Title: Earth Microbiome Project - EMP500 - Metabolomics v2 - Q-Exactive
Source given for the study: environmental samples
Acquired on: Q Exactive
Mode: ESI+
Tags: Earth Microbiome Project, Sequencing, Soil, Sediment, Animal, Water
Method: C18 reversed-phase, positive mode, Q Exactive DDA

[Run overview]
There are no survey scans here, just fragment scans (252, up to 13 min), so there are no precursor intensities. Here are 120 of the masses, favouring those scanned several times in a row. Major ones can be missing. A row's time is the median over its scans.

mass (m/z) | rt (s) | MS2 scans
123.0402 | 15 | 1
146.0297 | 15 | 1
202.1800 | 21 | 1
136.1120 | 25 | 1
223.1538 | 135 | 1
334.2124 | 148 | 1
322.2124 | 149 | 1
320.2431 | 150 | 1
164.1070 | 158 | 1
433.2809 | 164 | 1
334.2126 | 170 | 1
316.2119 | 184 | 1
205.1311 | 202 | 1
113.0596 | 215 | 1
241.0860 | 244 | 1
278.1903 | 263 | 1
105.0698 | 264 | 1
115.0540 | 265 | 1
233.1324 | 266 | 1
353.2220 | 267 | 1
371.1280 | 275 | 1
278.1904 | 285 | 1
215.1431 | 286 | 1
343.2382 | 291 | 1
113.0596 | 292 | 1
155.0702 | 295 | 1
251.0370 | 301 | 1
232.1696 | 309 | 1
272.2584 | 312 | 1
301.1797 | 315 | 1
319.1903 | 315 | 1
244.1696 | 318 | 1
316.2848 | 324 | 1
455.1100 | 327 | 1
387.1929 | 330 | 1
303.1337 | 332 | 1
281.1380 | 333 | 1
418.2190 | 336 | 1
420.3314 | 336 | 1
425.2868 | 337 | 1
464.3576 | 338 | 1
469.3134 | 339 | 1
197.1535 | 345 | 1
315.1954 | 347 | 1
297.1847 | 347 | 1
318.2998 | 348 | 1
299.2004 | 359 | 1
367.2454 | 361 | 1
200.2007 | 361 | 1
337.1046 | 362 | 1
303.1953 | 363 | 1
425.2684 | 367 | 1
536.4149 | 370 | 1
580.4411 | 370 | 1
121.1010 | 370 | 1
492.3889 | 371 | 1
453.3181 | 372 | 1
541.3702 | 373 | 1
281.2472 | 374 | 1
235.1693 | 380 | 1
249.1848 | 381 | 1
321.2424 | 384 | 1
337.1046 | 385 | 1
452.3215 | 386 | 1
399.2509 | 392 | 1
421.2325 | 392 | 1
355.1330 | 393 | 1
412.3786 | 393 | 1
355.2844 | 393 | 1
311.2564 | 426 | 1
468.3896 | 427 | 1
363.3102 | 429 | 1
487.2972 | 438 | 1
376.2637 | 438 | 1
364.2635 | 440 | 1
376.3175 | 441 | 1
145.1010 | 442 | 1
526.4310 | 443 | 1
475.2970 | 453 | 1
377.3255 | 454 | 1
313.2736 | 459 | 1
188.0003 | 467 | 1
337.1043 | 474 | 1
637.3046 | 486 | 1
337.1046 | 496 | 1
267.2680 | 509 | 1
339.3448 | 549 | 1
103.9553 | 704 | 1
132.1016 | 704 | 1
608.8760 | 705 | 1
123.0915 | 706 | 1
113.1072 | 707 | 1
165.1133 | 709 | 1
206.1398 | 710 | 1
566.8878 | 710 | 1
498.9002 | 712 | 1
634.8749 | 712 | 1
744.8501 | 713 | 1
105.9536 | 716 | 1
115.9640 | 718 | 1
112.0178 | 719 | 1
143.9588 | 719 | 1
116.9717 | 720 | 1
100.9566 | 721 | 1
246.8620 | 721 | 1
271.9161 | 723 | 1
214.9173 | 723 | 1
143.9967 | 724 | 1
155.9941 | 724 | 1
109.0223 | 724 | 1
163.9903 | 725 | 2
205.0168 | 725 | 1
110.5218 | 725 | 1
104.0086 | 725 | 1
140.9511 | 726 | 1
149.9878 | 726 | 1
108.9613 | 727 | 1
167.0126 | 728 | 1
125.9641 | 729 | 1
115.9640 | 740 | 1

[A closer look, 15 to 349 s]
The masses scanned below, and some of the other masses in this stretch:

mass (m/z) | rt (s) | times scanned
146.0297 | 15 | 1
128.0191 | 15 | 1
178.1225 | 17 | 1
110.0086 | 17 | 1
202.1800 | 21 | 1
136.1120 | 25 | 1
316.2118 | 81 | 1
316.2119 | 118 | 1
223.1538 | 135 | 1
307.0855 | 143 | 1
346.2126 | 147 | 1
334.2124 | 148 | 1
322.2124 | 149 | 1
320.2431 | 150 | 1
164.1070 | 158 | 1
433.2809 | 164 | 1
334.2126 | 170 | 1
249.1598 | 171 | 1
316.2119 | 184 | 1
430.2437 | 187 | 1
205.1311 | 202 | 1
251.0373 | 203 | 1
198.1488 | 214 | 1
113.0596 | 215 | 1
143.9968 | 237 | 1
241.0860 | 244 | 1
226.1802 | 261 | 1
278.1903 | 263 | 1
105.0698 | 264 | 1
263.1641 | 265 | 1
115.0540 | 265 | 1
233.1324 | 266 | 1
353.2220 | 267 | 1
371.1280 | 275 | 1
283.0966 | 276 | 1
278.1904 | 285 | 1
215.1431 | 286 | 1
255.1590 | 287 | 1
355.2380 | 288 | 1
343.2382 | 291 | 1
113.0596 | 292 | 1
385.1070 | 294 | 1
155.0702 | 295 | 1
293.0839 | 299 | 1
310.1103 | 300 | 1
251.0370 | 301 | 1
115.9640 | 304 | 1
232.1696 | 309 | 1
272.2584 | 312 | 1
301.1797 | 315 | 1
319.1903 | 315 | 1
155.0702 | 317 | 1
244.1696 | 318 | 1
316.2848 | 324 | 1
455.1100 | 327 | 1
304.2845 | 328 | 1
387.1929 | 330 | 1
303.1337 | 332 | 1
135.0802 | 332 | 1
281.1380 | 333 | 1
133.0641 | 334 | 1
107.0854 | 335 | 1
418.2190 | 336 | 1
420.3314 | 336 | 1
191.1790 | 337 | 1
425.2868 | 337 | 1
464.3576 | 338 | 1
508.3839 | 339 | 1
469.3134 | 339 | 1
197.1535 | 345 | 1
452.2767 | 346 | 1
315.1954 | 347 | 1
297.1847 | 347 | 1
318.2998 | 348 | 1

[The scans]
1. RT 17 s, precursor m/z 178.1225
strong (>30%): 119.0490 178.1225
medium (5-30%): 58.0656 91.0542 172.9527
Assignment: Composition C11H16NO+; not identified further. (p = 1.00). Class: Benzene and substituted derivatives.
Annotated peaks:
58.0656: C3H8N+
91.0542: C7H7+ (C4H9NO lost)
119.0490: C8H7O+ (C3H9N lost)
178.1225: C11H16NO+ precursor
Ranked candidates for C11H16NO [M]+:
(3-formylphenyl)methyl-trimethylazanium, C[N+](C)(C)Cc1cccc(C=O)c1 (34%)
(2-formylphenyl)methyl-trimethylazanium, C[N+](C)(C)Cc1ccccc1C=O (27%)
trimethyl(phenacyl)azanium, C[N+](C)(C)CC(=O)c1ccccc1 (16%)
(4-formylphenyl)methyl-trimethylazanium, C[N+](C)(C)Cc1ccc(C=O)cc1 (4%)
none of these (19%)

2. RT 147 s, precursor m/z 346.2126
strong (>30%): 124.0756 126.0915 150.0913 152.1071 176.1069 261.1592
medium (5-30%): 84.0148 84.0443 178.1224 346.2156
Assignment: Ion formula probably C19H28N3O3+. (p = 0.60).
Annotated peaks:
84.0443: C4H6NO+
124.0756: C7H10NO+
126.0915: C7H12NO+
150.0913: C9H12NO+
152.1071: C9H14NO+
176.1069: C11H14NO+
178.1224: C11H16NO+
261.1592: C15H21N2O2+ (C4H7NO lost)
346.2156: C19H28N3O3+ precursor

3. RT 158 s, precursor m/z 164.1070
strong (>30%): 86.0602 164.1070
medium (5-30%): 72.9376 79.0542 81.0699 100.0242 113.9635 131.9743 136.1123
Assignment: Composition C10H14NO+; not identified further. (p = 0.99).
Annotated peaks:
79.0542: C6H7+ (C4H7NO lost)
81.0699: C6H9+ (C4H5NO lost)
86.0602: C4H8NO+ (C6H6 lost)
136.1123: C9H14N+ (CO lost)
164.1070: C10H14NO+ precursor

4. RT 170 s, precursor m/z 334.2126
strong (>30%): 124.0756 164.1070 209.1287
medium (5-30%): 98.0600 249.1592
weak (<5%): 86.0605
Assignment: Ion C18H28N3O3+, likely [M+H]+ of C18H27N3O3; structure open. (p = 0.92).
Annotated peaks:
86.0605: C4H8NO+
98.0600: C5H8NO+
124.0756: C7H10NO+
164.1070: C10H14NO+
209.1287: C11H17N2O2+
249.1592: C14H21N2O2+ (C4H7NO lost)
Ranked candidates for C18H27N3O3 [M+H]+:
O=C1CCCN1C=CCC(CCN1CCCC1=O)N1CCCC1=O (in silico) (7%)
O=C1CCCN1C1CC(N2CCCC2=O)CC(N2CCCC2=O)C1 (in silico) (3%)
none of these (90%)

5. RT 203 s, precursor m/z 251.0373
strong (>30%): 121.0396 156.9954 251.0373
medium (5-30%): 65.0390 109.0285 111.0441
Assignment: [M+H]+, C12H10O4S, O=S(=O)(c1ccc(O)cc1)c1ccc(O)cc1, Bisphenol S [level 2] No standard was run, so an isomer is possible. Class: Benzene and substituted derivatives.
Annotated peaks:
65.0390: C5H5+
109.0285: C6H5O2+
111.0441: C6H7O2+
156.9954: C6H5O3S+ (C6H6O lost)
251.0373: C12H11O4S+ precursor

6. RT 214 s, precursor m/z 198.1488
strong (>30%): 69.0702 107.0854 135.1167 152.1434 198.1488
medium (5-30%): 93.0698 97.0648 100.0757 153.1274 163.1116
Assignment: Composition C11H20NO2+; not identified further. (p = 1.00).
Annotated peaks:
69.0702: C5H9+
93.0698: C7H9+
97.0648: C6H9O+
100.0757: C5H10NO+ (C6H10O lost)
107.0854: C8H11+ (C3H9NO2 lost)
135.1167: C10H15+ (CH5NO2 lost)
152.1434: C10H18N+ (CH2O2 lost)
153.1274: C10H17O+ (CH3NO lost)
163.1116: C11H15O+ (H2O + NH3 lost)
198.1488: C11H20NO2+ precursor
Ranked candidates:
azacyclododecane-2,12-dione, O=C1CCCCCCCCCC(=O)N1 as [M+H]+ (9%)
11-amino-11-oxoundecanoic acid, NC(=O)CCCCCCCCCC(=O)O as [M+H-H2O]+ (in silico) (3%)
none of these (88%)

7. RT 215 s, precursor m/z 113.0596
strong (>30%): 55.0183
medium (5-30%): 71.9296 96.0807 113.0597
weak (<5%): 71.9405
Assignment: Composition C6H9O2+; not identified further. (p = 0.99).
Annotated peaks:
55.0183: C3H3O+ (C3H6O lost)
113.0597: C6H9O2+ precursor

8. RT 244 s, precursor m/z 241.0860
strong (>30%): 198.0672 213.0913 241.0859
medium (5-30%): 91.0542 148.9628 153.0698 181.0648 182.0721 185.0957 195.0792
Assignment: Composition C15H13O3+; not identified further. (p = 0.99).
Annotated peaks:
91.0542: C7H7+
153.0698: C12H9+ (C3H4O3 lost)
181.0648: C13H9O+ (C2H4O2 lost)
182.0721: C13H10O+•
185.0957: C13H13O+ (C2O2 lost)
198.0672: C13H10O2+•
213.0913: C14H13O2+ (CO lost)
241.0859: C15H13O3+ precursor

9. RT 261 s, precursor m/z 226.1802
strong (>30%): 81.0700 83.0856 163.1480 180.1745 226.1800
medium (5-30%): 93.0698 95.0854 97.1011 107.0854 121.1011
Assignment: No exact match. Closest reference: FA 13:1;O2 ([M+H-H2O]+ 227.1642), shifted by -0.9840 (+HN -O). Ion formula C13H24NO2+. Probably O replaced by NH (such as acid to amide); the site is not known. The link is tentative.
Annotated peaks:
81.0700: C6H9+
83.0856: C6H11+
93.0698: C7H9+
95.0854: C7H11+
97.1011: C7H13+
107.0854: C8H11+
121.1011: C9H13+
163.1480: C12H19+ (CH5NO2 lost)
180.1745: C12H22N+ (CH2O2 lost)
226.1800: C13H24NO2+ precursor

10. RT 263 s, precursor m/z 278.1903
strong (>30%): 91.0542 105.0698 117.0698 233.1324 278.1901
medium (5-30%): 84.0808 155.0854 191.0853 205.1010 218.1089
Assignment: Level 2: Amitriptyline | C20H23N | [M+H]+ | CN(C)CCC=C1c2ccccc2CCc2ccccc21 Regioisomers cannot be ruled out by MS2.
Annotated peaks:
84.0808: C5H10N+
91.0542: C7H7+ benzyl/tropylium
105.0698: C8H9+
117.0698: C9H9+
155.0854: C12H11+
191.0853: C15H11+ (C5H13N lost)
205.1010: C16H13+ (C4H11N lost)
218.1089: C17H14+•
233.1324: C18H17+ (C2H7N lost)
278.1901: C20H24N+ precursor

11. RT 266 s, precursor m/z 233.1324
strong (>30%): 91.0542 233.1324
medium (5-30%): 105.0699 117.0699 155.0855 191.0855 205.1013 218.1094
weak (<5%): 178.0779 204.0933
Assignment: Composition C18H17+; not identified further. (p = 1.00).
Annotated peaks:
91.0542: C7H7+
105.0699: C8H9+
117.0699: C9H9+
155.0855: C12H11+ (C6H6 lost)
191.0855: C15H11+ (C3H6 lost)
205.1013: C16H13+ (C2H4 lost)
218.1094: C17H14+•
233.1324: C18H17+ precursor

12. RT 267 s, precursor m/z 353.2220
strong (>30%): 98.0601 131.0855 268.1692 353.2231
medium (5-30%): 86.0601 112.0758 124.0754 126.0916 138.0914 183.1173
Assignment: Composition C22H29N2O2+; not identified further. (p = 0.99).
Annotated peaks:
86.0601: C4H8NO+
98.0601: C5H8NO+
112.0758: C6H10NO+
124.0754: C7H10NO+
126.0916: C7H12NO+
131.0855: C10H11+
138.0914: C8H12NO+
183.1173: C14H15+
268.1692: C18H22NO+ (C4H7NO lost)
353.2231: C22H29N2O2+ precursor

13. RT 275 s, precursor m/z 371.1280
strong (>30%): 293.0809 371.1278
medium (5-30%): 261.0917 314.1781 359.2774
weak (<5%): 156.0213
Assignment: Mass differences fit C6H6 to 293.0809. Candidate ion formulas, none certain: C24H19O4+, score 0.53; C21H20FO5+, score 0.20. The first would be C24H18O4 as [M+H]+. If C24H19O4+: assigned product ions: 293.0809 C18H13O4+, 261.0917 C18H13O2+.

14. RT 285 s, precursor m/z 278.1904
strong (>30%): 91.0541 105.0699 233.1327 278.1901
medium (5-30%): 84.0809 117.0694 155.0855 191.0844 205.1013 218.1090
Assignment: Level 2: Amitriptyline | C20H23N | [M+H]+ | C(CC=C1c2ccccc2CCc2ccccc21)N(C)C.
Annotated peaks:
84.0809: C5H10N+
91.0541: C7H7+ benzyl/tropylium
105.0699: C8H9+
117.0694: C9H9+
155.0855: C12H11+
205.1013: C16H13+ (C4H11N lost)
218.1090: C17H14+•
233.1327: C18H17+ (C2H7N lost)
278.1901: C20H24N+ precursor

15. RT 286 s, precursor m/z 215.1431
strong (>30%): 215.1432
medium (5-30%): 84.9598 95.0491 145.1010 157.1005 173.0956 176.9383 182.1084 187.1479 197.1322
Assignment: Tentatively C=C1C(=O)OC2CC3(C)CCCC(=C)C3CC12 (C15H20O2, [M+H-H2O]+). A better scan would help confirm this. (p = 0.51).
Annotated peaks:
95.0491: C6H7O+
145.1010: C11H13+ (C4H6O lost)
157.1005: C12H13+ (C3H6O lost)
173.0956: C12H13O+ (C3H6 lost)
182.1084: C14H14+•
187.1479: C14H19+ (CO lost)
197.1322: C15H17+ (H2O lost)
215.1432: C15H19O+ precursor
Ranked candidates for C15H20O2 [M+H-H2O]+:
C=C1C(=O)OC2CC3(C)CCCC(=C)C3CC12 (51%)
none of these (49%)

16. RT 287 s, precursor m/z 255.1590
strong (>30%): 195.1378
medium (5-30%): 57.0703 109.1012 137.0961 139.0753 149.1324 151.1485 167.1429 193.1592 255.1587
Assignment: Ion C14H23O4+, likely [M+H]+ of C14H22O4; structure open. (p = 0.91).
Annotated peaks:
57.0703: C4H9+
109.1012: C8H13+
137.0961: C9H13O+
139.0753: C8H11O2+
149.1324: C11H17+
151.1485: C11H19+
167.1429: C11H19O+ (C3H4O3 lost)
193.1592: C13H21O+ (CH2O3 lost)
195.1378: C12H19O2+ (C2H4O2 lost)
255.1587: C14H23O4+ precursor

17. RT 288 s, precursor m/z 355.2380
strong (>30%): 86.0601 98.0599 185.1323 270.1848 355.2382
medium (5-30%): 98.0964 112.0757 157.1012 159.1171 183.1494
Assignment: Ion formula probably C22H31N2O2+. (p = 0.82).
Annotated peaks:
86.0601: C4H8NO+
98.0599: C5H8NO+
98.0964: C6H12N+
112.0757: C6H10NO+
157.1012: C12H13+
159.1171: C12H15+
183.1494: C10H19N2O+
185.1323: C14H17+
270.1848: C18H24NO+ (C4H7NO lost)
355.2382: C22H31N2O2+ precursor

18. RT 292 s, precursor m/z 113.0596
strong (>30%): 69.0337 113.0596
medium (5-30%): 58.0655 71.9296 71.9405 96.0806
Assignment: Composition C6H9O2+; not identified further. (p = 1.00).
Annotated peaks:
69.0337: C4H5O+ (C2H4O lost)
113.0596: C6H9O2+ precursor
Ranked candidates for C6H10O3 [M+H-H2O]+:
(Hydroxyethyl)methacrylate, C=C(C)C(=O)OCCO (43%)
none of these (57%)

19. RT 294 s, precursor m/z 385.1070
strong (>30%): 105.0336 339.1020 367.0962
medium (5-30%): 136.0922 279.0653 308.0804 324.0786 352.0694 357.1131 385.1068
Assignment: Ion formula probably C24H17O5+. (p = 0.83).
Annotated peaks:
105.0336: C7H5O+
279.0653: C17H11O4+
339.1020: C23H15O3+ (CH2O2 lost)
357.1131: C23H17O4+ (CO lost)
367.0962: C24H15O4+ (H2O lost)
385.1068: C24H17O5+ precursor

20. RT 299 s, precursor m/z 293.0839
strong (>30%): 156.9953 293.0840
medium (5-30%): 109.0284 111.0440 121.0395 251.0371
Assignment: C15H16O4S, seen as [M+H]+; assigned to 4-((4-Isopropoxyphenyl)sulfonyl)phenol, CC(C)Oc1ccc(S(=O)(=O)c2ccc(O)cc2)cc1. (p = 0.91). Class: Benzene and substituted derivatives.
Annotated peaks:
109.0284: C6H5O2+
111.0440: C6H7O2+
156.9953: C6H5O3S+
251.0371: C12H11O4S+ (C3H6 lost)
293.0840: C15H17O4S+ precursor
Ranked candidates for C15H16O4S [M+H]+:
4-((4-Isopropoxyphenyl)sulfonyl)phenol, CC(C)Oc1ccc(S(=O)(=O)c2ccc(O)cc2)cc1 (91%)
none of these (9%)

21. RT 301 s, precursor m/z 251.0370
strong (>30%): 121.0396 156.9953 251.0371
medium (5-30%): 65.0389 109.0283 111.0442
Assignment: Putatively Bisphenol S (C12H10O4S, [M+H]+): O=S(=O)(c1ccc(O)cc1)c1ccc(O)cc1 Stereochemistry is not determined.
Annotated peaks:
65.0389: C5H5+
109.0283: C6H5O2+
111.0442: C6H7O2+
156.9953: C6H5O3S+ (C6H6O lost)
251.0371: C12H11O4S+ precursor

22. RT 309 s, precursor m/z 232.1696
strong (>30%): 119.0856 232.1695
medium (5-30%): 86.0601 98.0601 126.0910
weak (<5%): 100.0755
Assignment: Ion C15H22NO+, likely [M+H]+ of C15H21NO; structure open. (p = 0.97). Class: Benzene and substituted derivatives.
Annotated peaks:
86.0601: C4H8NO+
98.0601: C5H8NO+
100.0755: C5H10NO+
119.0856: C9H11+
126.0910: C7H12NO+
232.1695: C15H22NO+ precursor

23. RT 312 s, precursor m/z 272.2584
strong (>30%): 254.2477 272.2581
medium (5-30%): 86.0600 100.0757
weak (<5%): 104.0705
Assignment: Ion C16H34NO2+, likely [M+H]+ of C16H33NO2; structure open. (p = 0.81).
Annotated peaks:
86.0600: C4H8NO+
100.0757: C5H10NO+
104.0705: C4H10NO2+
254.2477: C16H32NO+ (H2O lost)
272.2581: C16H34NO2+ precursor
Ranked candidates for C16H33NO2 [M+H]+:
CCCCCCCCCCCCN1CCOC(O)C1 (in silico) (11%)
none of these (89%)

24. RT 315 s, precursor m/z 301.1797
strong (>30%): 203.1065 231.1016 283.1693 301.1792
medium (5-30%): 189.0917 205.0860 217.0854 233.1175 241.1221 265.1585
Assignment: Composition C19H25O3+; not identified further. (p = 1.00).
Annotated peaks:
189.0917: C12H13O2+
203.1065: C13H15O2+ (C6H10O lost)
205.0860: C12H13O3+ (C7H12 lost)
217.0854: C13H13O3+ (C6H12 lost)
231.1016: C14H15O3+ (C5H10 lost)
233.1175: C14H17O3+ (C5H8 lost)
241.1221: C16H17O2+ (C3H8O lost)
265.1585: C19H21O+ (2 H2O lost)
283.1693: C19H23O2+ (H2O lost)
301.1792: C19H25O3+ precursor

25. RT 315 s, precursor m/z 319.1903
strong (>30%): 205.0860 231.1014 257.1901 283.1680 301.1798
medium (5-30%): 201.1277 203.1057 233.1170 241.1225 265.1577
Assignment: Ion C19H27O4+, likely [M+H]+ of C19H26O4; structure open. (p = 0.95).
Annotated peaks:
201.1277: C14H17O+
203.1057: C13H15O2+
205.0860: C12H13O3+
231.1014: C14H15O3+ (C5H12O lost)
233.1170: C14H17O3+ (C5H10O lost)
241.1225: C16H17O2+
257.1901: C18H25O+ (CH2O3 lost)
265.1577: C19H21O+ (3 H2O lost)
301.1798: C19H25O3+ (H2O lost)

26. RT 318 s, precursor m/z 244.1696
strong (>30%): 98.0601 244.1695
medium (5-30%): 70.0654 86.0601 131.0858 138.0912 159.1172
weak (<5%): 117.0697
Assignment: Ion formula probably C16H22NO+. (p = 0.88).
Annotated peaks:
70.0654: C4H8N+
86.0601: C4H8NO+
98.0601: C5H8NO+
117.0697: C9H9+
131.0858: C10H11+
138.0912: C8H12NO+
159.1172: C12H15+ (C4H7NO lost)
244.1695: C16H22NO+ precursor

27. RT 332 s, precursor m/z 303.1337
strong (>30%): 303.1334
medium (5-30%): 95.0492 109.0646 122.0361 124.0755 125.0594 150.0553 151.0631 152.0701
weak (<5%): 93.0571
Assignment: Composition C16H19N2O4+; not identified further. (p = 0.99).
Annotated peaks:
93.0571: C6H7N+•
95.0492: C6H7O+
109.0646: C7H9O+
122.0361: C7H6O2+•
124.0755: C7H10NO+
125.0594: C7H9O2+
150.0553: C8H8NO2+
151.0631: C8H9NO2+•
152.0701: C8H10NO2+
303.1334: C16H19N2O4+ precursor

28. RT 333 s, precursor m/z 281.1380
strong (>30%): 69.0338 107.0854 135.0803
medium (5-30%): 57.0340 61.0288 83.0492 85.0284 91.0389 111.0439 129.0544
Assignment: Composition C15H21O5+; not identified further. (p = 1.00).
Annotated peaks:
57.0340: C3H5O+
61.0288: C2H5O2+
69.0338: C4H5O+
83.0492: C5H7O+
85.0284: C4H5O2+
91.0389: C3H7O3+
107.0854: C8H11+
111.0439: C6H7O2+
129.0544: C6H9O3+
135.0803: C9H11O+
Ranked candidates for C15H22O6 [M+H-H2O]+:
Cc1ccc(C2OC(CO)C(O)C(C(O)CO)O2)cc1C (27%)
Cc1ccc(C2OCC(O)C(C(O)C(O)CO)O2)cc1C (9%)
Cc1ccc(C2OCC(O)C(C(O)C(O)CO)O2)c(C)c1 (7%)
none of these (57%)

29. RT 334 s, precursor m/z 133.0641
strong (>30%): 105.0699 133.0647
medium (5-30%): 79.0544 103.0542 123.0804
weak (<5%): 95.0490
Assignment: Composition C9H9O+; not identified further. (p = 1.00). Class: Benzene and substituted derivatives.
Annotated peaks:
79.0544: C6H7+ (C3H2O lost)
95.0490: C6H7O+ (C3H2 lost)
103.0542: C8H7+ (CH2O lost)
105.0699: C8H9+ (CO lost)
133.0647: C9H9O+ precursor

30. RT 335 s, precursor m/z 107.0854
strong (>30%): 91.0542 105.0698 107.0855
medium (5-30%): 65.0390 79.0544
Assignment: Composition C8H11+; not identified further. (p = 1.00).
Annotated peaks:
65.0390: C5H5+ (C3H6 lost)
79.0544: C6H7+ (C2H4 lost)
91.0542: C7H7+ (CH4 lost)
107.0855: C8H11+ precursor

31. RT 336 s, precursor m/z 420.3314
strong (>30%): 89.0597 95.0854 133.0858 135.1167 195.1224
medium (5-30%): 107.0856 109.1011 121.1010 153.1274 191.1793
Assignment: Ion C22H46NO6+, likely [M+NH4]+ of C22H42O6; structure open. (p = 0.91).
Annotated peaks:
95.0854: C7H11+
107.0856: C8H11+
109.1011: C8H13+
121.1010: C9H13+
135.1167: C10H15+
153.1274: C10H17O+
191.1793: C14H23+
195.1224: C8H19O5+

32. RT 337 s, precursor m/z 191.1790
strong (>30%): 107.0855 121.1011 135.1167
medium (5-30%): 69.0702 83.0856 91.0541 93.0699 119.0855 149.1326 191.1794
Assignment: Composition C14H23+; not identified further. (p = 1.00).
Annotated peaks:
69.0702: C5H9+
83.0856: C6H11+
91.0541: C7H7+
93.0699: C7H9+ (C7H14 lost)
107.0855: C8H11+ (C6H12 lost)
119.0855: C9H11+ (C5H12 lost)
121.1011: C9H13+ (C5H10 lost)
135.1167: C10H15+ (C4H8 lost)
149.1326: C11H17+ (C3H6 lost)
191.1794: C14H23+ precursor

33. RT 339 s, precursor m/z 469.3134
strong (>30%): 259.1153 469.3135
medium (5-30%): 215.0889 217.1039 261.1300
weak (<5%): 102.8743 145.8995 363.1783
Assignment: Candidate ion formulas, none certain: C24H46NaO7+, score 0.45.

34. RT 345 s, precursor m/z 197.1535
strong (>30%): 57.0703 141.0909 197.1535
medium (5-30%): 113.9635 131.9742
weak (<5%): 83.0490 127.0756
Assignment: Ion C12H21O2+, likely [M+H]+ of C12H20O2; structure open. (p = 0.96).
Annotated peaks:
57.0703: C4H9+
83.0490: C5H7O+
127.0756: C7H11O2+ (C5H10 lost)
141.0909: C8H13O2+ (C4H8 lost)
197.1535: C12H21O2+ precursor
Ranked candidates for C12H20O2 [M+H]+:
2-tert-butyl-5,5-dimethylcyclohexane-1,3-dione, CC1(C)CC(=O)C(C(C)(C)C)C(=O)C1 (44%)
5,5-dimethyl-3-(2-methylpropoxy)cyclohex-2-en-1-one, CC(C)COC1=CC(=O)CC(C)(C)C1 (6%)
none of these (50%)

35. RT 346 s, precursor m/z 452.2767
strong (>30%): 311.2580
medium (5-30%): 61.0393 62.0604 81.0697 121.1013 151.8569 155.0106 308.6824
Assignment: [M+H]+ of LPE 16:1, C21H42NO7P (rule-based lipid annotation). The chain is known only by its carbons and double bonds.
Annotated peaks:
62.0604: C2H8NO+
81.0697: C6H9+
121.1013: C9H13+
155.0106: C3H8O5P+
311.2580: C19H35O3+

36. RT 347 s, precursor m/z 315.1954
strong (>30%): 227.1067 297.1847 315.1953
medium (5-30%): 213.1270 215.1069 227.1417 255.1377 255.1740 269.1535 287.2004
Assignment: Composition C20H27O3+; not identified further. (p = 1.00).
Annotated peaks:
213.1270: C15H17O+
215.1069: C14H15O2+
227.1067: C15H15O2+ (C5H12O lost)
255.1377: C17H19O2+ (C3H8O lost)
255.1740: C18H23O+ (C2H4O2 lost)
269.1535: C18H21O2+ (C2H6O lost)
287.2004: C19H27O2+ (CO lost)
297.1847: C20H25O2+ (H2O lost)
315.1953: C20H27O3+ precursor

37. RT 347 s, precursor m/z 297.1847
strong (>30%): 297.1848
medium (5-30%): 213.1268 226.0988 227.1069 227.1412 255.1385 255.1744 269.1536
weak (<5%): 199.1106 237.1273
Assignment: Composition C20H25O2+; not identified further. (p = 1.00).
Annotated peaks:
213.1268: C15H17O+ (C5H8O lost)
226.0988: C15H14O2+•
227.1069: C15H15O2+ (C5H10 lost)
237.1273: C17H17O+ (C3H8O lost)
255.1385: C17H19O2+ (C3H6 lost)
255.1744: C18H23O+ (C2H2O lost)
269.1536: C18H21O2+ (C2H4 lost)
297.1848: C20H25O2+ precursor

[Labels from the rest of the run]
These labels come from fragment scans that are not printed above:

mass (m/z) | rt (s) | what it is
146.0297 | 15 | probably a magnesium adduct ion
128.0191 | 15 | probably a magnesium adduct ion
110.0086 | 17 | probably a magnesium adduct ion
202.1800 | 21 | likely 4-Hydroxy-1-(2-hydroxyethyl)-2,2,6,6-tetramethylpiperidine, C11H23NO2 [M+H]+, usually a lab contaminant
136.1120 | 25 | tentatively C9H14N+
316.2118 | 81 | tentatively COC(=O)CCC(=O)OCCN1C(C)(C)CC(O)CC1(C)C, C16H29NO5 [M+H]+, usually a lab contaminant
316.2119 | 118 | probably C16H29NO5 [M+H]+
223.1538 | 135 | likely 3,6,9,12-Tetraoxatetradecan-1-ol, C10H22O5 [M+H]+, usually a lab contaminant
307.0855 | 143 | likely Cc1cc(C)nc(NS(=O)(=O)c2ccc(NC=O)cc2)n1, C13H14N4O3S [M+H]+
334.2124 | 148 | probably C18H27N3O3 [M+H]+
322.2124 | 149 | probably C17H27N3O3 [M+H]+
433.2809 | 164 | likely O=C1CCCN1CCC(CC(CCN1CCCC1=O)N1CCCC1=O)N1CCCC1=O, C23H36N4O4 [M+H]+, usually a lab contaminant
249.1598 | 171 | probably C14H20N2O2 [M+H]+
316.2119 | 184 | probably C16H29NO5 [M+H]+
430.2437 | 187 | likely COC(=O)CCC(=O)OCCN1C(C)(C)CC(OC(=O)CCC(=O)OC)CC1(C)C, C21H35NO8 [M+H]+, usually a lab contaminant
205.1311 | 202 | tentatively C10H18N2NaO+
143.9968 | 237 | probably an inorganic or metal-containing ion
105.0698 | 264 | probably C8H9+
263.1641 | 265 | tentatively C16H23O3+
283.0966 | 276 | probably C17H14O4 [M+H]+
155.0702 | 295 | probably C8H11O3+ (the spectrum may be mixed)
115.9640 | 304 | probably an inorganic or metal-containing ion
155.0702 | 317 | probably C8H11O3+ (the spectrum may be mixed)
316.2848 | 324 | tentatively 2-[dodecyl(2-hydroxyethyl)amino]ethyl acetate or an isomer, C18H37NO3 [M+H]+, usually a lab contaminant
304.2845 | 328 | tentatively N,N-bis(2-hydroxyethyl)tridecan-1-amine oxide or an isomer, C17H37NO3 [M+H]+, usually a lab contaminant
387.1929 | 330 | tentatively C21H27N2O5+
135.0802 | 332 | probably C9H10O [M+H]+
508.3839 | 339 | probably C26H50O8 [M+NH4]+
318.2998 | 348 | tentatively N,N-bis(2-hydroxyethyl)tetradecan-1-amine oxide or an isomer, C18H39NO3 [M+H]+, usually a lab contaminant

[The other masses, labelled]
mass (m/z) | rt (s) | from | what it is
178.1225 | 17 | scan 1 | C11H16NO+
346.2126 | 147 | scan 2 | tentatively C19H28N3O3+
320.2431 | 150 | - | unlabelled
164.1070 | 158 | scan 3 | C10H14NO+
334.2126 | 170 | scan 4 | probably C18H27N3O3 [M+H]+
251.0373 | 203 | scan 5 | putatively Bisphenol S, C12H10O4S [M+H]+, usually a lab contaminant
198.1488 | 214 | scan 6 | C11H20NO2+
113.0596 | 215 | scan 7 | C6H9O2+
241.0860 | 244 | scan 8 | C15H13O3+
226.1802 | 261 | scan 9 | C13H24NO2+
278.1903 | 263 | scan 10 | putatively Amitriptyline, C20H23N [M+H]+
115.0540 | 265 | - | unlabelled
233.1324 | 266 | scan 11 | C18H17+
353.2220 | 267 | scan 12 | C22H29N2O2+
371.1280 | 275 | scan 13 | unlabelled
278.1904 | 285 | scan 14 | putatively Amitriptyline, C20H23N [M+H]+
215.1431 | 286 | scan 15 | tentatively C=C1C(=O)OC2CC3(C)CCCC(=C)C3CC12, C15H20O2 [M+H-H2O]+
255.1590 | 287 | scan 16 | probably C14H22O4 [M+H]+
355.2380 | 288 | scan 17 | tentatively C22H31N2O2+
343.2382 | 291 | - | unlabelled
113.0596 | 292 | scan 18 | C6H9O2+
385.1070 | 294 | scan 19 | tentatively C24H17O5+
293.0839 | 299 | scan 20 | 4-((4-Isopropoxyphenyl)sulfonyl)phenol, C15H16O4S [M+H]+, usually a lab contaminant
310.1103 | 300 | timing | probably [M+NH4]+ of the molecule that gives 293.0839 (4-((4-Isopropoxyphenyl)sulfonyl)phenol), usually a lab contaminant
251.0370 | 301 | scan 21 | putatively Bisphenol S, C12H10O4S [M+H]+, usually a lab contaminant
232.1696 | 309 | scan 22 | probably C15H21NO [M+H]+
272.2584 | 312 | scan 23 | probably C16H33NO2 [M+H]+
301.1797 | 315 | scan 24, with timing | probably [M+H-H2O]+ of the molecule that gives 319.1903 (C19H26O4)
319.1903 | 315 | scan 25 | probably C19H26O4 [M+H]+
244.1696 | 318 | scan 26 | tentatively C16H22NO+
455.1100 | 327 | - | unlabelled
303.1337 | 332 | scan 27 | C16H19N2O4+
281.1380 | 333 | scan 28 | C15H21O5+
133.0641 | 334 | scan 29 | C9H9O+
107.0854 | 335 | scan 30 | C8H11+
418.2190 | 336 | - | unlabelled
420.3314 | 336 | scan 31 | probably C22H42O6 [M+NH4]+
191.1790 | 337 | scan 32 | C14H23+
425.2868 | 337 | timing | probably [M+Na]+ of the molecule that gives 420.3314 (C22H42O6)
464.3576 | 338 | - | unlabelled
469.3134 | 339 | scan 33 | unlabelled
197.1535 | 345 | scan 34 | probably C12H20O2 [M+H]+
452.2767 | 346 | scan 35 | LPE 16:1, C21H42NO7P [M+H]+
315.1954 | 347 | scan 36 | C20H27O3+
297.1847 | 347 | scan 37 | C20H25O2+

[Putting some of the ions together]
- At 299 s, 2 masses probably come from one molecule, 4-((4-Isopropoxyphenyl)sulfonyl)phenol (C15H16O4S), usually a lab contaminant: 293.0839 [M+H]+ and 310.1103 [M+NH4]+.
- At 315 s, 2 masses probably come from one molecule, C19H26O4: 319.1903 [M+H]+ and 301.1797 [M+H-H2O]+.
- At 336 s, 2 masses probably come from one molecule, C22H42O6: 420.3314 [M+NH4]+ and 425.2868 [M+Na]+.